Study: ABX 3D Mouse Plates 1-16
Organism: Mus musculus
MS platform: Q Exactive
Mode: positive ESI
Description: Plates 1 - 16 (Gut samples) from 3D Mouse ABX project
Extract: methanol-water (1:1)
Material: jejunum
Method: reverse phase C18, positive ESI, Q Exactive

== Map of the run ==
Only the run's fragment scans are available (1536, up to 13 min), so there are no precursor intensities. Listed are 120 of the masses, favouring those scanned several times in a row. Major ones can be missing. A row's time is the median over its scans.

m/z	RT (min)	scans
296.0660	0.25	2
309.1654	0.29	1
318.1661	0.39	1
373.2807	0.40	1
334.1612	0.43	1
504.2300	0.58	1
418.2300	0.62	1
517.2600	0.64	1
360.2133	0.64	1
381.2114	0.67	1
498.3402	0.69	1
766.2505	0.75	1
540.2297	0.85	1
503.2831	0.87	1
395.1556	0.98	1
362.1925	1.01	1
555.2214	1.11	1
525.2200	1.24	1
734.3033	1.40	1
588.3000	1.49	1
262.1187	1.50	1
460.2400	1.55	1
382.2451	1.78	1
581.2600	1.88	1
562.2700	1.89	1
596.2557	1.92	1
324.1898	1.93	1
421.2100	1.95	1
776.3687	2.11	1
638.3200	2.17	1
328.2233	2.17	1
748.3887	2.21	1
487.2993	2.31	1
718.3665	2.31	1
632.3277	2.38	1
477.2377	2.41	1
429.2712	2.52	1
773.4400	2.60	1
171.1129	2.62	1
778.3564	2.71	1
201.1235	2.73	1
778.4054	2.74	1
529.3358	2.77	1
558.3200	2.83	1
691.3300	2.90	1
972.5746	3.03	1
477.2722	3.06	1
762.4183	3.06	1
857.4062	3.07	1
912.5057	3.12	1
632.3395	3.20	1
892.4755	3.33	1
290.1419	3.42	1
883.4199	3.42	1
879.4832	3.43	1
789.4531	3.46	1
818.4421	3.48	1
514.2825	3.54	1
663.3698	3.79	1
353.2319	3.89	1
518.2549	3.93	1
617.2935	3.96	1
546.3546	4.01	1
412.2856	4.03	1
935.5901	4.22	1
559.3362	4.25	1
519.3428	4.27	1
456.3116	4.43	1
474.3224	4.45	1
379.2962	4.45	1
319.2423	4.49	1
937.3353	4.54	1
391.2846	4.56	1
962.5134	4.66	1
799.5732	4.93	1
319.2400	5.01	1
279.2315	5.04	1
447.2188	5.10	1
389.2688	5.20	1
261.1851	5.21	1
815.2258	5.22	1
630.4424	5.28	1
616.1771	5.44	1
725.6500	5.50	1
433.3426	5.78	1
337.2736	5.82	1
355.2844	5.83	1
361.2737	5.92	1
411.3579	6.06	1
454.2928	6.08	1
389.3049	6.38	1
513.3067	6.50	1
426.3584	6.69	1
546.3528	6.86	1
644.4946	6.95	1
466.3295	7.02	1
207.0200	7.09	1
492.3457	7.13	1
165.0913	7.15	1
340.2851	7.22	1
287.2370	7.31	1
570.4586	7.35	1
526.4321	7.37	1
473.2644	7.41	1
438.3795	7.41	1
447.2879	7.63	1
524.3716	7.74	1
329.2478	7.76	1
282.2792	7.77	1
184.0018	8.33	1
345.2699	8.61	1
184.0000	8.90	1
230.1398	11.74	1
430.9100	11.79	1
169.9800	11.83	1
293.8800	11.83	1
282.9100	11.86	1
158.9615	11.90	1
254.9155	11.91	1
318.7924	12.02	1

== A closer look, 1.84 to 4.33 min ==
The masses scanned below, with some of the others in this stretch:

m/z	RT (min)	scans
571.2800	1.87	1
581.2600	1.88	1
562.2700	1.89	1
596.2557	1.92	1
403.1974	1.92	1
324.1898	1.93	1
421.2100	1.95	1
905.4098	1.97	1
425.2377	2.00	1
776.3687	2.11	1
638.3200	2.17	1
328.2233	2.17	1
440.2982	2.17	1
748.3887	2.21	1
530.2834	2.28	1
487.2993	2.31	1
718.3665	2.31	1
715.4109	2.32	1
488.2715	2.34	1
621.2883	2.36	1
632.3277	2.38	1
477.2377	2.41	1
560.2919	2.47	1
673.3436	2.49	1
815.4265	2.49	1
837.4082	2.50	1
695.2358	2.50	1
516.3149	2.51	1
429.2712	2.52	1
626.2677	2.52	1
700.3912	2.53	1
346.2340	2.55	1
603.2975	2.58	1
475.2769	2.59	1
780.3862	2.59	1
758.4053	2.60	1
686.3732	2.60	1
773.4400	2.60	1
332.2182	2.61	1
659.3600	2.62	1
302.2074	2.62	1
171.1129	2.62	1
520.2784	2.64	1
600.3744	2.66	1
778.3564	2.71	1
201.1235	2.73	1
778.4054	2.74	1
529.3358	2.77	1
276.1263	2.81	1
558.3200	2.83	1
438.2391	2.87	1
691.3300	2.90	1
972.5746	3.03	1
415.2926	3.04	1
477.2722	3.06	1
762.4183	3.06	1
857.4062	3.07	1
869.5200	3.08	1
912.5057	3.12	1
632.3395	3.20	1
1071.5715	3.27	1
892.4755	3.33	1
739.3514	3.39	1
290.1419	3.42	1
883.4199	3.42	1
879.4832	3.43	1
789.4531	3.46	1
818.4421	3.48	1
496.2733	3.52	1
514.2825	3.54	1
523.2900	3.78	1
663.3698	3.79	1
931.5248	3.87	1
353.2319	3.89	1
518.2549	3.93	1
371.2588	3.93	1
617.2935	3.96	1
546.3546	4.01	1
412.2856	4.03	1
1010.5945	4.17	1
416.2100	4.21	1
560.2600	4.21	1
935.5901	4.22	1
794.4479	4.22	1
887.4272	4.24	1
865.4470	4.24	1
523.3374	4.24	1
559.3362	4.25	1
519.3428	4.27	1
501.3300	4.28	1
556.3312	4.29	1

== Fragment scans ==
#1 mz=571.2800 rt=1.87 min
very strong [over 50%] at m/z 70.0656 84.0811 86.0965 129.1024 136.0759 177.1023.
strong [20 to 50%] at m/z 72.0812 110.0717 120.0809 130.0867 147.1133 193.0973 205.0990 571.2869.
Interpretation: By mass alone: 147.1133 C6H15N2O2+, 136.0759 C8H10NO+, 130.0867 C6H12NO2+, 120.0809 C8H10N+, 86.0965 C5H12N+, 84.0811 C5H10N+, 72.0812 C4H10N+, 70.0656 C4H8N+. Often a marker: 136.0759 (tyrosine immonium), 120.0809 (phenylalanine immonium), 86.0965 (leucine or isoleucine immonium); isomers are possible. Formula: undetermined. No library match.

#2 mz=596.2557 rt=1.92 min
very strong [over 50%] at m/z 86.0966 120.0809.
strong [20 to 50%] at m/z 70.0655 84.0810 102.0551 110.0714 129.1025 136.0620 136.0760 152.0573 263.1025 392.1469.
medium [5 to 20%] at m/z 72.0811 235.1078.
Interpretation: By mass alone: 136.0760 C8H10NO+, 136.0620 C5H6N5+, 120.0809 C8H10N+, 110.0714 C5H8N3+, 102.0551 C4H8NO2+, 86.0966 C5H12N+, 84.0810 C5H10N+, 72.0811 C4H10N+, 70.0655 C4H8N+. Often a marker: 136.0760 (tyrosine immonium), 136.0620 (protonated adenine), 120.0809 (phenylalanine immonium); isomers are possible. Formula: undetermined. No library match.

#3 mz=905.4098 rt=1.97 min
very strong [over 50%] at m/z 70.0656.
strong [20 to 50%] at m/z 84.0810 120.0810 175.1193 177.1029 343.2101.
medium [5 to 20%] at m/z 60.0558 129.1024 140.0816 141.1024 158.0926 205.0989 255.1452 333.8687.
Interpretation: By mass alone: 158.0926 C6H12N3O2+, 141.1024 C7H13N2O+, 140.0816 C6H10N3O+, 120.0810 C8H10N+, 84.0810 C5H10N+, 70.0656 C4H8N+. Often a marker: 120.0810 (phenylalanine immonium), 84.0810 (lysine or pipecolate immonium), 70.0656 (proline immonium); isomers are possible. Formula: undetermined. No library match.

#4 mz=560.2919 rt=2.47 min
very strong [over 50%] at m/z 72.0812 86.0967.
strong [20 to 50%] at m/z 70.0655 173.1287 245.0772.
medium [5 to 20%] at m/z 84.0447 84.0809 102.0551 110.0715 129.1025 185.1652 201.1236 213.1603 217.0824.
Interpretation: Likely formula C24H41N5O10 ([M+H]+, ion C24H42N5O10+). This scan alone may not settle the call.
Assigned peaks: 70.0655 = C4H8N+ | 72.0812 = C4H10N+ | 84.0447 = C4H6NO+ | 84.0809 = C5H10N+ | 86.0967 = C5H12N+ | 102.0551 = C4H8NO2+ | 110.0715 = C5H8N3+ | 173.1287 = C8H17N2O2+ | 185.1652 = C10H21N2O+ | 201.1236 = C9H17N2O3+ | 213.1603 = C11H21N2O2+ | 217.0824 = C8H13N2O5+ | 245.0772 = C9H13N2O6+

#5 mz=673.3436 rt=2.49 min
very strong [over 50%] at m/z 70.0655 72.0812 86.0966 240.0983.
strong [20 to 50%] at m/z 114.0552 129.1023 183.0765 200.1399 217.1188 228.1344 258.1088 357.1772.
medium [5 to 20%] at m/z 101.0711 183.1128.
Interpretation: By mass alone: 114.0552 C5H8NO2+, 101.0711 C4H9N2O+, 86.0966 C5H12N+, 72.0812 C4H10N+, 70.0655 C4H8N+. Often a marker: 86.0966 (leucine or isoleucine immonium), 70.0655 (proline immonium); isomers are possible. Formula: undetermined. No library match.

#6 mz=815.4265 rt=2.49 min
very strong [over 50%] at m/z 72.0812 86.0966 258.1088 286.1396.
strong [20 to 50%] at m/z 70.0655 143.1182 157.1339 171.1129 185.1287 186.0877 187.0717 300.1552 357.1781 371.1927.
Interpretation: By mass alone: 157.1339 C8H17N2O+, 143.1182 C7H15N2O+, 86.0966 C5H12N+, 72.0812 C4H10N+, 70.0655 C4H8N+. Often a marker: 86.0966 (leucine or isoleucine immonium), 70.0655 (proline immonium); isomers are possible. Formula: undetermined. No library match.

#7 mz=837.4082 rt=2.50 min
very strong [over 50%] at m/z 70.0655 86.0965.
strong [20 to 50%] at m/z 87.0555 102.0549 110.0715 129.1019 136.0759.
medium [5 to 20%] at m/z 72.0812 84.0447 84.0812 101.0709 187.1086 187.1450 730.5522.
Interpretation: By mass alone: 136.0759 C8H10NO+, 110.0715 C5H8N3+, 102.0549 C4H8NO2+, 101.0709 C4H9N2O+, 87.0555 C3H7N2O+, 86.0965 C5H12N+, 84.0812 C5H10N+, 84.0447 C4H6NO+, 72.0812 C4H10N+, 70.0655 C4H8N+. Often a marker: 136.0759 (tyrosine immonium), 110.0715 (histidine immonium), 86.0965 (leucine or isoleucine immonium); isomers are possible. Formula: undetermined. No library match.

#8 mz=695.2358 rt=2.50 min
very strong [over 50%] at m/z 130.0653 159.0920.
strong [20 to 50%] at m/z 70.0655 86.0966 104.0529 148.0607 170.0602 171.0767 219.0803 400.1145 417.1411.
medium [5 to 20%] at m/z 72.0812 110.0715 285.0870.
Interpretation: Likely formula C29H38N6O12S ([M+H]+, ion C29H39N6O12S+).
Candidates for C29H38N6O12S [M+H]+, with the chance of each: CSCCC(NC(=O)C(CC(=O)O)NC(=O)C(CC(=O)O)NC(=O)C(N)Cc1c[nH]c2ccccc12)C(=O)NC(CCC(=O)O)C(=O)O (in silico): 0.23 | not listed: 0.77
Assigned peaks: 70.0655 = C4H8N+ | 72.0812 = C4H10N+ | 86.0966 = C5H12N+ | 104.0529 = C4H10NS+ | 110.0715 = C5H8N3+ | 130.0653 = C9H8N+ | 148.0607 = C5H10NO4+ | 159.0920 = C10H11N2+ | 171.0767 = C7H11N2O3+

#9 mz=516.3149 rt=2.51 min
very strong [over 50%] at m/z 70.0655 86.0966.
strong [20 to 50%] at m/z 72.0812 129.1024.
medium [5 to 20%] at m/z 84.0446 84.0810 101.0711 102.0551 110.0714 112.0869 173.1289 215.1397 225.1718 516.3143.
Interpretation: Likely formula C22H41N7O7 ([M+H]+, ion C22H42N7O7+). This scan alone may not settle the call.
Assigned peaks: 70.0655 = C4H8N+ | 72.0812 = C4H10N+ | 84.0446 = C4H6NO+ | 84.0810 = C5H10N+ | 86.0966 = C5H12N+ | 101.0711 = C4H9N2O+ | 102.0551 = C4H8NO2+ | 110.0714 = C5H8N3+ | 112.0869 = C5H10N3+ | 173.1289 = C8H17N2O2+ | 215.1397 = C10H19N2O3+ | 225.1718 = C11H21N4O+ | 516.3143 = C22H42N7O7+ (precursor)

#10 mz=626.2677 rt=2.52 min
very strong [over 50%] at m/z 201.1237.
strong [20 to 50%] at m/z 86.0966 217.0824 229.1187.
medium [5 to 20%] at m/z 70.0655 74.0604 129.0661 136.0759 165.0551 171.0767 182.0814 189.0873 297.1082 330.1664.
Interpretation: [M+H]+ of C27H39N5O12; a weak lead is CC(C)CC(NC(=O)C(N)CC(=O)O)C(=O)NC(C(=O)NC(CC(=O)O)C(=O)NC(Cc1ccc(O)cc1)C(=O)O)C(C)O or something close to it. Likely class: Polypeptides.
Assigned peaks: 70.0655 = C4H8N+ | 74.0604 = C3H8NO+ | 86.0966 = C5H12N+ | 129.0661 = C5H9N2O2+ | 136.0759 = C8H10NO+ | 165.0551 = C9H9O3+ | 171.0767 = C7H11N2O3+ | 182.0814 = C9H12NO3+ | 189.0873 = C7H13N2O4+ | 201.1237 = C9H17N2O3+ | 217.0824 = C8H13N2O5+ | 229.1187 = C10H17N2O4+ | 297.1082 = C13H17N2O6+ | 330.1664 = C14H24N3O6+

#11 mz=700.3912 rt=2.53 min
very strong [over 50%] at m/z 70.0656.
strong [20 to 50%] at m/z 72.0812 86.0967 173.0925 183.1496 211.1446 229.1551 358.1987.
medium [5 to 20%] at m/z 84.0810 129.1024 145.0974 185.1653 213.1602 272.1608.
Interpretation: Likely formula C31H53N7O11 ([M+H]+, ion C31H54N7O11+).
Candidates for C31H53N7O11 [M+H]+, with the chance of each: CC(C)CC(NC(=O)C1CCCN1C(=O)C(C)NC(=O)C(NC(=O)C(C)NC(=O)C(N)C(C)O)C(C)C)C(=O)NC(CCC(=O)O)C(=O)O (in silico): 0.13 | not listed: 0.87
Assigned peaks: 70.0656 = C4H8N+ | 72.0812 = C4H10N+ | 84.0810 = C5H10N+ | 86.0967 = C5H12N+ | 145.0974 = C6H13N2O2+ | 173.0925 = C7H13N2O3+ | 183.1496 = C10H19N2O+ | 185.1653 = C10H21N2O+ | 211.1446 = C11H19N2O2+ | 213.1602 = C11H21N2O2+ | 229.1551 = C11H21N2O3+ | 272.1608 = C12H22N3O4+

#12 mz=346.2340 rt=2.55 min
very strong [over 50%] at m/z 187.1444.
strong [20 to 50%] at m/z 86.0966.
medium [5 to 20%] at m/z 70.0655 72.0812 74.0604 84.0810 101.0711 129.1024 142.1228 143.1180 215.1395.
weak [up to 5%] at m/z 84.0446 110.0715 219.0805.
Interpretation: Likely formula C16H31N3O5 ([M+H]+, ion C16H32N3O5+). Likely class: Polypeptides.
Candidates for C16H31N3O5 [M+H]+, with the chance of each: Thr-Ile-Ile, CCC(C)C(NC(=O)C(NC(=O)C(N)C(C)O)C(C)CC)C(=O)O: 0.13 | Thr-Ile-Leu, CCC(C)C(NC(=O)C(N)C(C)O)C(=O)NC(CC(C)C)C(=O)O: 0.07 | Thr-Leu-Ile, CCC(C)C(NC(=O)C(CC(C)C)NC(=O)C(N)C(C)O)C(=O)O: 0.05 | not listed: 0.75
Assigned peaks: 70.0655 = C4H8N+ | 72.0812 = C4H10N+ | 74.0604 = C3H8NO+ | 84.0810 = C5H10N+ | 86.0966 = C5H12N+ | 101.0711 = C4H9N2O+ | 142.1228 = C8H16NO+ | 143.1180 = C7H15N2O+ | 187.1444 = C9H19N2O2+ | 215.1395 = C10H19N2O3+

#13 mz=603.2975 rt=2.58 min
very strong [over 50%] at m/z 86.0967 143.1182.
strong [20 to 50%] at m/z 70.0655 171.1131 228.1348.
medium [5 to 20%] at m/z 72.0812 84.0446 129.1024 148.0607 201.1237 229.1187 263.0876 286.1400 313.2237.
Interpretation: Best ion formula, uncertain: C25H43N6O11+.
Assigned peaks: 70.0655 = C4H8N+ | 72.0812 = C4H10N+ | 84.0446 = C4H6NO+ | 86.0967 = C5H12N+ | 143.1182 = C7H15N2O+ | 148.0607 = C5H10NO4+ | 171.1131 = C8H15N2O2+ | 201.1237 = C9H17N2O3+ | 228.1348 = C10H18N3O3+ | 229.1187 = C10H17N2O4+ | 263.0876 = C9H15N2O7+ | 286.1400 = C12H20N3O5+ | 313.2237 = C15H29N4O3+

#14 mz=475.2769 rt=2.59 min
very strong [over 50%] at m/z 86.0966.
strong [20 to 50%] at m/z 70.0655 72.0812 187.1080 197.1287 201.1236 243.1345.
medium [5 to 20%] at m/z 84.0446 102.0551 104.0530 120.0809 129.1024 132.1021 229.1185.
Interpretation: By mass alone: 132.1021 C6H14NO2+, 120.0809 C8H10N+, 102.0551 C4H8NO2+, 86.0966 C5H12N+, 84.0446 C4H6NO+, 72.0812 C4H10N+, 70.0655 C4H8N+. Often a marker: 86.0966 (leucine or isoleucine immonium), 70.0655 (proline immonium); isomers are possible. Formula candidates: C21H39N4O8+, score 0.21. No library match.

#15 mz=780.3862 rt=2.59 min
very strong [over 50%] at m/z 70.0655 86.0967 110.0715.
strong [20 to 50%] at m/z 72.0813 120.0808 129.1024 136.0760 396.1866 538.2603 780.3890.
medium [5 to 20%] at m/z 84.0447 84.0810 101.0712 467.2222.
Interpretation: Likely formula C32H55N9O12 ([M+Na]+, ion C32H55N9NaO12+). Another ion of the same compound would help confirm this.
Assigned peaks: 70.0655 = C4H8N+ | 72.0813 = C4H10N+ | 84.0447 = C4H6NO+ | 84.0810 = C5H10N+ | 86.0967 = C5H12N+ | 101.0712 = C4H9N2O+ | 110.0715 = C5H8N3+ | 120.0808 = C8H10N+ | 136.0760 = C8H10NO+ | 780.3890 = C32H55N9NaO12+ (precursor)

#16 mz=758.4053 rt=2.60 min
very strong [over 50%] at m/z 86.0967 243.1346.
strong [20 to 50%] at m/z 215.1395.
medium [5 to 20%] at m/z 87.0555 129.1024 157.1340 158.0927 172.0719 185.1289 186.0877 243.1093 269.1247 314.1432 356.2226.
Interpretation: Comes out with scan 15, and together they fit one molecule, C32H55N9O12, as [M+Na]+ there and [M+H]+ here. That would make the ion C32H56N9O12+.
Assigned peaks: 86.0967 = C5H12N+ | 87.0555 = C3H7N2O+ | 157.1340 = C8H17N2O+ | 158.0927 = C6H12N3O2+ | 172.0719 = C6H10N3O3+ | 185.1289 = C9H17N2O2+ | 186.0877 = C7H12N3O3+ | 215.1395 = C10H19N2O3+ | 314.1432 = C7H20N7O7+ | 356.2226 = C22H30NO3+

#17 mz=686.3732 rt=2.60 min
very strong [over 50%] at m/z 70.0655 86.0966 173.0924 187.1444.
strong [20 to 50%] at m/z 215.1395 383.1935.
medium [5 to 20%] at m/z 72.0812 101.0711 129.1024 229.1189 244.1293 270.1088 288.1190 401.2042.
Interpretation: Likely formula C30H51N7O11 ([M+H]+, ion C30H52N7O11+).
Assigned peaks: 70.0655 = C4H8N+ | 72.0812 = C4H10N+ | 86.0966 = C5H12N+ | 101.0711 = C4H9N2O+ | 173.0924 = C7H13N2O3+ | 187.1444 = C9H19N2O2+ | 215.1395 = C10H19N2O3+ | 229.1189 = C10H17N2O4+ | 244.1293 = C10H18N3O4+ | 270.1088 = C11H16N3O5+ | 288.1190 = C11H18N3O6+

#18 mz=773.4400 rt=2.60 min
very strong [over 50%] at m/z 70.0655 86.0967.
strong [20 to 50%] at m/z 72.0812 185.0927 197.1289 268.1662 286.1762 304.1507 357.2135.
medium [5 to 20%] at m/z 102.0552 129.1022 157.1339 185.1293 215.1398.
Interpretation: Best ion formula, uncertain: C34H61N8O12+.
Assigned peaks: 70.0655 = C4H8N+ | 72.0812 = C4H10N+ | 86.0967 = C5H12N+ | 102.0552 = C4H8NO2+ | 157.1339 = C8H17N2O+ | 185.0927 = C8H13N2O3+ | 185.1293 = C9H17N2O2+ | 197.1289 = C10H17N2O2+ | 215.1398 = C10H19N2O3+ | 268.1662 = C13H22N3O3+ | 286.1762 = C13H24N3O4+

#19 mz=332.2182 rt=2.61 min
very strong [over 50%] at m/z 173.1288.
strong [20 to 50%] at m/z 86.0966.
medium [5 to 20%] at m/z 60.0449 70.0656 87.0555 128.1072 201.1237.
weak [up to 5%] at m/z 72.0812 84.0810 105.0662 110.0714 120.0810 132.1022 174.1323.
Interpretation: Likely formula C15H29N3O5 ([M+H]+, ion C15H30N3O5+). Likely class: Carboxylic acids and derivatives.
Candidates for C15H29N3O5 [M+H]+, with the chance of each: Ser-Ile-Ile, CCC(C)C(NC(=O)C(NC(=O)C(N)CO)C(C)CC)C(=O)O: 0.16 | Ser-Ile-Leu, CCC(C)C(NC(=O)C(N)CO)C(=O)NC(CC(C)C)C(=O)O: 0.10 | Ser-Leu-Leu, CC(C)CC(NC(=O)C(CC(C)C)NC(=O)C(N)CO)C(=O)O: 0.04 | Ser-Leu-Ile, CCC(C)C(NC(=O)C(CC(C)C)NC(=O)C(N)CO)C(=O)O: 0.04 | not listed: 0.66
Assigned peaks: 60.0449 = C2H6NO+ | 70.0656 = C4H8N+ | 86.0966 = C5H12N+ | 87.0555 = C3H7N2O+ | 128.1072 = C7H14NO+ | 173.1288 = C8H17N2O2+ | 201.1237 = C9H17N2O3+

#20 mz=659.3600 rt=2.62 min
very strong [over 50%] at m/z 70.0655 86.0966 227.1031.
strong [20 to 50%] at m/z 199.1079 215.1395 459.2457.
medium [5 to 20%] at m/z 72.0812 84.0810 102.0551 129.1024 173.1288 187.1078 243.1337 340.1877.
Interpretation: Best ion formula, uncertain: C29H51N6O11+.
Assigned peaks: 70.0655 = C4H8N+ | 72.0812 = C4H10N+ | 84.0810 = C5H10N+ | 86.0966 = C5H12N+ | 102.0551 = C4H8NO2+ | 173.1288 = C8H17N2O2+ | 187.1078 = C8H15N2O3+ | 199.1079 = C9H15N2O3+ | 215.1395 = C10H19N2O3+ | 227.1031 = C10H15N2O4+ | 243.1337 = C11H19N2O4+ | 340.1877 = C16H26N3O5+ | 459.2457 = C20H35N4O8+

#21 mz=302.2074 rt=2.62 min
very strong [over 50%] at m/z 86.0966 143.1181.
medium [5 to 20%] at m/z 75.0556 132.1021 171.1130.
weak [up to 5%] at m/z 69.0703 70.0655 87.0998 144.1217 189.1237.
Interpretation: Likely formula C14H27N3O4 ([M+H]+, ion C14H28N3O4+).
Candidates for C14H27N3O4 [M+H]+, with the chance of each: Gly-Ile-Ile, CCC(C)C(NC(=O)C(NC(=O)CN)C(C)CC)C(=O)O: 0.17 | Gly-Leu-Ile, CCC(C)C(NC(=O)C(CC(C)C)NC(=O)CN)C(=O)O: 0.05 | Gly-Ile-Leu, CCC(C)C(NC(=O)CN)C(=O)NC(CC(C)C)C(=O)O: 0.04 | not listed: 0.74
Assigned peaks: 75.0556 = C2H7N2O+ | 86.0966 = C5H12N+ | 132.1021 = C6H14NO2+ | 143.1181 = C7H15N2O+ | 171.1130 = C8H15N2O2+

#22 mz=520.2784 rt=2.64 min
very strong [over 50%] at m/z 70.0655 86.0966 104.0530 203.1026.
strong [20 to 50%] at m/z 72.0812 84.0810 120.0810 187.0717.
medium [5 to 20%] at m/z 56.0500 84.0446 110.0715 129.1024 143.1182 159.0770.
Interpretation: Likely formula C25H37N5O7 ([M+H]+, ion C25H38N5O7+).
Assigned peaks: 56.0500 = C3H6N+ | 70.0655 = C4H8N+ | 72.0812 = C4H10N+ | 84.0446 = C4H6NO+ | 84.0810 = C5H10N+ | 86.0966 = C5H12N+ | 110.0715 = C5H8N3+ | 120.0810 = C8H10N+ | 143.1182 = C7H15N2O+ | 159.0770 = C6H11N2O3+ | 187.0717 = C7H11N2O4+ | 203.1026 = C8H15N2O4+

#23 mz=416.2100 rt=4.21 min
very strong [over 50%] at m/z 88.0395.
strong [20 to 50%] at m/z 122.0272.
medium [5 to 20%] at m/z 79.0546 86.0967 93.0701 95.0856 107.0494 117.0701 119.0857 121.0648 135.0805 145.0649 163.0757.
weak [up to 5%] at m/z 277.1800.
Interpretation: Likely formula C20H33NO6S ([M+H]+, ion C20H34NO6S+).
Assigned peaks: 79.0546 = C6H7+ | 86.0967 = C5H12N+ | 88.0395 = C3H6NO2+ | 93.0701 = C7H9+ | 95.0856 = C7H11+ | 107.0494 = C7H7O+ | 117.0701 = C9H9+ | 119.0857 = C9H11+ | 121.0648 = C8H9O+ | 122.0272 = C3H8NO2S+ | 135.0805 = C9H11O+ | 145.0649 = C10H9O+ | 163.0757 = C10H11O2+

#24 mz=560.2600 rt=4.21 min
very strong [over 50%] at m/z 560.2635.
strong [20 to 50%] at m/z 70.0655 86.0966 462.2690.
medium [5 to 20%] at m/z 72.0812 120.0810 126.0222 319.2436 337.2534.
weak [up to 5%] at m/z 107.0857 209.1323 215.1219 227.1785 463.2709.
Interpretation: By mass alone: 120.0810 C8H10N+, 107.0857 C8H11+, 86.0966 C5H12N+, 72.0812 C4H10N+, 70.0655 C4H8N+. Often a marker: 120.0810 (phenylalanine immonium), 86.0966 (leucine or isoleucine immonium), 70.0655 (proline immonium); isomers are possible. Formula: undetermined. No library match.

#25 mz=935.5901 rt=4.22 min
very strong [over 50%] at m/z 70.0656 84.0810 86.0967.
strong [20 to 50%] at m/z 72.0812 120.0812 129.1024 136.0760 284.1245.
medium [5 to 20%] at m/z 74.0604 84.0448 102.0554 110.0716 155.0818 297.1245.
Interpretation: By mass alone: 155.0818 C7H11N2O2+, 136.0760 C8H10NO+, 120.0812 C8H10N+, 110.0716 C5H8N3+, 102.0554 C4H8NO2+, 86.0967 C5H12N+, 84.0810 C5H10N+, 84.0448 C4H6NO+, 74.0604 C3H8NO+, 72.0812 C4H10N+, 70.0656 C4H8N+. Often a marker: 136.0760 (tyrosine immonium), 120.0812 (phenylalanine immonium), 110.0716 (histidine immonium); isomers are possible. Formula: undetermined. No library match.

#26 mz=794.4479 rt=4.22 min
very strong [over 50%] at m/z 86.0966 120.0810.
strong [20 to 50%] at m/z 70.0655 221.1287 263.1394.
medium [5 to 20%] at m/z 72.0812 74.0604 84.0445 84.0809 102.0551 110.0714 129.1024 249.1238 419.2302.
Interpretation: By mass alone: 120.0810 C8H10N+, 110.0714 C5H8N3+, 102.0551 C4H8NO2+, 86.0966 C5H12N+, 84.0809 C5H10N+, 84.0445 C4H6NO+, 74.0604 C3H8NO+, 72.0812 C4H10N+, 70.0655 C4H8N+. Often a marker: 120.0810 (phenylalanine immonium), 86.0966 (leucine or isoleucine immonium), 84.0445 (glutamate or glutamine fragment); isomers are possible. Formula: undetermined. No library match.

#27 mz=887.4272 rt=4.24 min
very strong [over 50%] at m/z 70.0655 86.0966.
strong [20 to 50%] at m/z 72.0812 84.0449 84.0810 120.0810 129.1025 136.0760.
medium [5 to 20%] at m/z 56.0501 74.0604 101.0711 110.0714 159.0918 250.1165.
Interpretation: By mass alone: 159.0918 C10H11N2+, 136.0760 C8H10NO+, 120.0810 C8H10N+, 110.0714 C5H8N3+, 101.0711 C4H9N2O+, 86.0966 C5H12N+, 84.0810 C5H10N+, 84.0449 C4H6NO+, 74.0604 C3H8NO+, 72.0812 C4H10N+, 70.0655 C4H8N+, 56.0501 C3H6N+. Often a marker: 136.0760 (tyrosine immonium), 120.0810 (phenylalanine immonium), 110.0714 (histidine immonium); isomers are possible. Formula: undetermined. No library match.

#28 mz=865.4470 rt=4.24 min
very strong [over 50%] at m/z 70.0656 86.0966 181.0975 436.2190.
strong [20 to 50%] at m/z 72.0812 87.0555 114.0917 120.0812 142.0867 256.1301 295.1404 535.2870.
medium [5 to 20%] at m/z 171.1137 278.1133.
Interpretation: By mass alone: 142.0867 C7H12NO2+, 120.0812 C8H10N+, 114.0917 C6H12NO+, 87.0555 C3H7N2O+, 86.0966 C5H12N+, 72.0812 C4H10N+, 70.0656 C4H8N+. Often a marker: 120.0812 (phenylalanine immonium), 86.0966 (leucine or isoleucine immonium), 70.0656 (proline immonium); isomers are possible. Formula: undetermined. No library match.

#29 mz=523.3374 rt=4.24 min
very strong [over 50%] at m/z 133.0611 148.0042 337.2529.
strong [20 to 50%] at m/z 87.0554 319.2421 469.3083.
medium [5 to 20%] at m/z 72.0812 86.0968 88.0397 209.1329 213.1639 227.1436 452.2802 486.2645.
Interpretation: Likely Asn-CA, CC(CCC(=O)NC(CC(N)=O)C(=O)O)C1CCC2C3C(O)CC4CC(O)CCC4(C)C3CC(O)C12C or a close isomer (C28H46N2O7, [M+H]+).
Candidates for C28H46N2O7 [M+H]+, with the chance of each: Asn-CA, CC(CCC(=O)NC(CC(N)=O)C(=O)O)C1CCC2C3C(O)CC4CC(O)CCC4(C)C3CC(O)C12C: 0.24 | not listed: 0.76
Assigned peaks: 72.0812 = C4H10N+ | 86.0968 = C5H12N+ | 87.0554 = C3H7N2O+ | 88.0397 = C3H6NO2+ | 133.0611 = C4H9N2O3+ | 209.1329 = C16H17+ | 213.1639 = C16H21+ | 227.1436 = C16H19O+ | 452.2802 = C28H38NO4+ | 469.3083 = C28H41N2O4+ loss of 3 H2O

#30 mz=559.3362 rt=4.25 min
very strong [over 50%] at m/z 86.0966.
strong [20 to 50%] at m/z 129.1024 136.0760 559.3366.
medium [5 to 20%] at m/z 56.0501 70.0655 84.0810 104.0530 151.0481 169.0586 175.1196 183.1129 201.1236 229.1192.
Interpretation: Likely Gln-CA, CC(CCC(=O)NC(CCC(N)=O)C(=O)O)C1CCC2C3C(O)CC4CC(O)CCC4(C)C3CC(O)C12C or a close isomer (C29H48N2O7, [M+Na]+). This scan alone may not settle the call.
Assigned peaks: 56.0501 = C3H6N+ | 70.0655 = C4H8N+ | 84.0810 = C5H10N+ | 86.0966 = C5H12N+ | 136.0760 = C8H10NO+ | 151.0481 = C5H8N2NaO2+ | 169.0586 = C5H10N2NaO3+ | 183.1129 = C9H15N2O2+ | 201.1236 = C9H17N2O3+ | 559.3366 = C29H48N2NaO7+ (precursor)

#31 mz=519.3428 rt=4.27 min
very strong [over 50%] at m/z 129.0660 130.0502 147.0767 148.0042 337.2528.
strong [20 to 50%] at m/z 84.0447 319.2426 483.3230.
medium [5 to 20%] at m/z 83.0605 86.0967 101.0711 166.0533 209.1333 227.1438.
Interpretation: [M+H-H2O]+ of C29H48N2O7; a weak lead is Gln-CA, CC(CCC(=O)NC(CCC(N)=O)C(=O)O)C1CCC2C3C(O)CC4CC(O)CCC4(C)C3CC(O)C12C or something close to it. Likely class: Steroids and steroid derivatives.
Assigned peaks: 83.0605 = C4H7N2+ | 84.0447 = C4H6NO+ | 86.0967 = C5H12N+ | 101.0711 = C4H9N2O+ | 129.0660 = C5H9N2O2+ | 130.0502 = C5H8NO3+ | 147.0767 = C5H11N2O3+ | 166.0533 = C11H6N2+• | 209.1333 = C16H17+ | 227.1438 = C16H19O+ | 337.2528 = C24H33O+ | 483.3230 = C29H43N2O4+ loss of 2 H2O

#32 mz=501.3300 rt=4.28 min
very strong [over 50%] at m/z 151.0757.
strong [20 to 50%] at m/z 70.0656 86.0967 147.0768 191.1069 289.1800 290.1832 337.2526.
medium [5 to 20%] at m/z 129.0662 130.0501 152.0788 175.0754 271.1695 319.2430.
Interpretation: [M+H-2H2O]+ of C29H48N2O7; a weak lead is Gln-CA, CC(CCC(=O)NC(CCC(N)=O)C(=O)O)C1CCC2C3C(O)CC4CC(O)CCC4(C)C3CC(O)C12C or something close to it. This scan alone may not settle the call.
Candidates for C29H48N2O7 [M+H-2H2O]+, with the chance of each: Gln-CA, CC(CCC(=O)NC(CCC(N)=O)C(=O)O)C1CCC2C3C(O)CC4CC(O)CCC4(C)C3CC(O)C12C: 0.37 | not listed: 0.63
Assigned peaks: 70.0656 = C4H8N+ | 86.0967 = C5H12N+ | 129.0662 = C5H9N2O2+ | 130.0501 = C5H8NO3+ | 147.0768 = C5H11N2O3+ | 151.0757 = C9H11O2+ | 175.0754 = C11H11O2+ | 191.1069 = C12H15O2+ | 271.1695 = C18H23O2+ | 289.1800 = C18H25O3+ | 319.2430 = C24H31+ | 337.2526 = C24H33O+

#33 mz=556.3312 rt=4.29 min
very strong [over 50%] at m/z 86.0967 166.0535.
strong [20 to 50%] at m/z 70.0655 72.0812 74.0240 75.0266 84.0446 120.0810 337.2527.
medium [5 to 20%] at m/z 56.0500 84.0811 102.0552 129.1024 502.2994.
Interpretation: Likely formula C29H49NO7S ([M+H]+, ion C29H50NO7S+). Likely class: Steroids and steroid derivatives. This scan alone may not settle the call.
Candidates for C29H49NO7S [M+H]+, with the chance of each: CC(CCC(=O)NC(CCS(C)=O)C(=O)O)C1CCC2C3C(O)CC4CC(O)CCC4(C)C3CC(O)C12C (in silico): 0.15 | CC(CCC(=O)NC(CCS(C)=O)C(=O)O)C1CCC2C3C(O)C(O)C4CC(O)CCC4(C)C3CCC12C (in silico): 0.03 | not listed: 0.82
Assigned peaks: 56.0500 = C3H6N+ | 70.0655 = C4H8N+ | 72.0812 = C4H10N+ | 74.0240 = C2H4NO2+ | 75.0266 = C3H7S+ | 84.0446 = C4H6NO+ | 84.0811 = C5H10N+ | 86.0967 = C5H12N+ | 102.0552 = C4H8NO2+ | 120.0810 = C8H10N+ | 166.0535 = C5H12NO3S+ | 502.2994 = C29H44NO4S+ loss of 3 H2O

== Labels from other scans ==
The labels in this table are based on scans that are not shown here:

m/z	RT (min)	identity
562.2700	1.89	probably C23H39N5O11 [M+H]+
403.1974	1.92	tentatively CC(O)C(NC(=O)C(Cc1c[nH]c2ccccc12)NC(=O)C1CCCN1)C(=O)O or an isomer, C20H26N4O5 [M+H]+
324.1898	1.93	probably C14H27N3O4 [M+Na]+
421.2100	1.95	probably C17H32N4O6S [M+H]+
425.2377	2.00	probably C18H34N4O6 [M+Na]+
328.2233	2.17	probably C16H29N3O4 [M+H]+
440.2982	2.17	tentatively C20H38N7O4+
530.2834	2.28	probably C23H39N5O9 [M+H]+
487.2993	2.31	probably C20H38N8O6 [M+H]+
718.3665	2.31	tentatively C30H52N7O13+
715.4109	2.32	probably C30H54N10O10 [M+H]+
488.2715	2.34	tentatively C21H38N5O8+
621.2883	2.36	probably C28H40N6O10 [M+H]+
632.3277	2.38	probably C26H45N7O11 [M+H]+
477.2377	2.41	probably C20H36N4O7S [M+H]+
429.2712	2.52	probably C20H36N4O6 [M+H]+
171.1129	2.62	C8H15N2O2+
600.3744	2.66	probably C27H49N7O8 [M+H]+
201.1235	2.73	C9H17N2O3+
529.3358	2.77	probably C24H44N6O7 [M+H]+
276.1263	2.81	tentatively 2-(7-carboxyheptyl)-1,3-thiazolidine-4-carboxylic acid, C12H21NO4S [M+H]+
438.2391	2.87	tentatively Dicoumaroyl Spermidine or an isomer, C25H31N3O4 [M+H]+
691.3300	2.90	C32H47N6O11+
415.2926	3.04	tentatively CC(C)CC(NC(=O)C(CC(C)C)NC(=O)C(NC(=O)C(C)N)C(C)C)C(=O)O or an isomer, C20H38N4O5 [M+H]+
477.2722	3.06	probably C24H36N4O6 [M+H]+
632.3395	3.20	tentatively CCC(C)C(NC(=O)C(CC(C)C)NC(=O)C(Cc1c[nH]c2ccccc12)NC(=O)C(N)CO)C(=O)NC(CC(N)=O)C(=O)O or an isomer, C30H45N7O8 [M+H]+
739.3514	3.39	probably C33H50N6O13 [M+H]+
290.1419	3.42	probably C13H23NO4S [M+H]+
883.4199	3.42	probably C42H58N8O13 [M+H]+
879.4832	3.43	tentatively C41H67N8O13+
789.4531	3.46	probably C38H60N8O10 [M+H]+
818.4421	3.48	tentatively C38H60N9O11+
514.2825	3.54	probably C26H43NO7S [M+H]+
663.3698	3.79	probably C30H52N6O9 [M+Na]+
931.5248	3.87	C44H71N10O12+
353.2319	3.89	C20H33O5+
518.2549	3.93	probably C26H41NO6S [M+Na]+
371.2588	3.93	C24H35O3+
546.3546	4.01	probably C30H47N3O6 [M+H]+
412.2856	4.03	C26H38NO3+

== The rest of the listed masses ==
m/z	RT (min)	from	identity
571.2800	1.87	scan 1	no label
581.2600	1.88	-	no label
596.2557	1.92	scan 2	no label
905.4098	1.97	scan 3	no label
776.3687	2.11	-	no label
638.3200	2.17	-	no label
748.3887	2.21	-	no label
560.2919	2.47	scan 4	probably C24H41N5O10 [M+H]+
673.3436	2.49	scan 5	no label
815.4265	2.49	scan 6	no label
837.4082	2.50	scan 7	no label
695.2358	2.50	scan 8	probably C29H38N6O12S [M+H]+
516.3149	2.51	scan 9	probably C22H41N7O7 [M+H]+
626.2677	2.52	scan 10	tentatively CC(C)CC(NC(=O)C(N)CC(=O)O)C(=O)NC(C(=O)NC(CC(=O)O)C(=O)NC(Cc1ccc(O)cc1)C(=O)O)C(C)O or an isomer, C27H39N5O12 [M+H]+
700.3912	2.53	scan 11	probably C31H53N7O11 [M+H]+
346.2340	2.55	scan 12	probably C16H31N3O5 [M+H]+
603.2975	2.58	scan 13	tentatively C25H43N6O11+
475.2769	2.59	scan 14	no label
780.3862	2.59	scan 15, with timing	probably [M+Na]+ of the molecule that gives 758.4053 (C32H55N9O12)
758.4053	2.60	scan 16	probably C32H55N9O12 [M+H]+
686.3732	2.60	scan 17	probably C30H51N7O11 [M+H]+
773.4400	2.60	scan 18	tentatively C34H61N8O12+
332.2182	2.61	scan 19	probably C15H29N3O5 [M+H]+
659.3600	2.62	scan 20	tentatively C29H51N6O11+
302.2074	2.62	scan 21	probably C14H27N3O4 [M+H]+
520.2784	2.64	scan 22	probably C25H37N5O7 [M+H]+
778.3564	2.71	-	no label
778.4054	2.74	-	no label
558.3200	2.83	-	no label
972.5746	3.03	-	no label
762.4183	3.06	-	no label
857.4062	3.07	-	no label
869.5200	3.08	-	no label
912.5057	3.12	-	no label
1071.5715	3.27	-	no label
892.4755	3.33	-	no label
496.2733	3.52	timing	probably [M+H-H2O]+ of the molecule that gives 514.2825 (C26H43NO7S)
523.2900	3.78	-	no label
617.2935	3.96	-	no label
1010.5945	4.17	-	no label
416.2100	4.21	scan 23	probably C20H33NO6S [M+H]+
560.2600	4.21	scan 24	no label
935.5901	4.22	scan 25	no label
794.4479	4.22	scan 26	no label
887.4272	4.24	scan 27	no label
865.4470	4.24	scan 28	no label
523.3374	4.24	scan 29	likely Asn-CA or an isomer, C28H46N2O7 [M+H]+
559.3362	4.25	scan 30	likely Gln-CA or an isomer, C29H48N2O7 [M+Na]+
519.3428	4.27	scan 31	tentatively Gln-CA or an isomer, C29H48N2O7 [M+H-H2O]+
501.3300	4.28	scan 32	tentatively Gln-CA or an isomer, C29H48N2O7 [M+H-2H2O]+
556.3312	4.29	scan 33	probably C29H49NO7S [M+H]+

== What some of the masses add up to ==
- At 2.60 min, 2 masses probably come from one molecule, C32H55N9O12: 758.4053 [M+H]+ and 780.3862 [M+Na]+.
- At 3.54 min, 2 masses probably come from one molecule, C26H43NO7S: 514.2825 [M+H]+ and 496.2733 [M+H-H2O]+.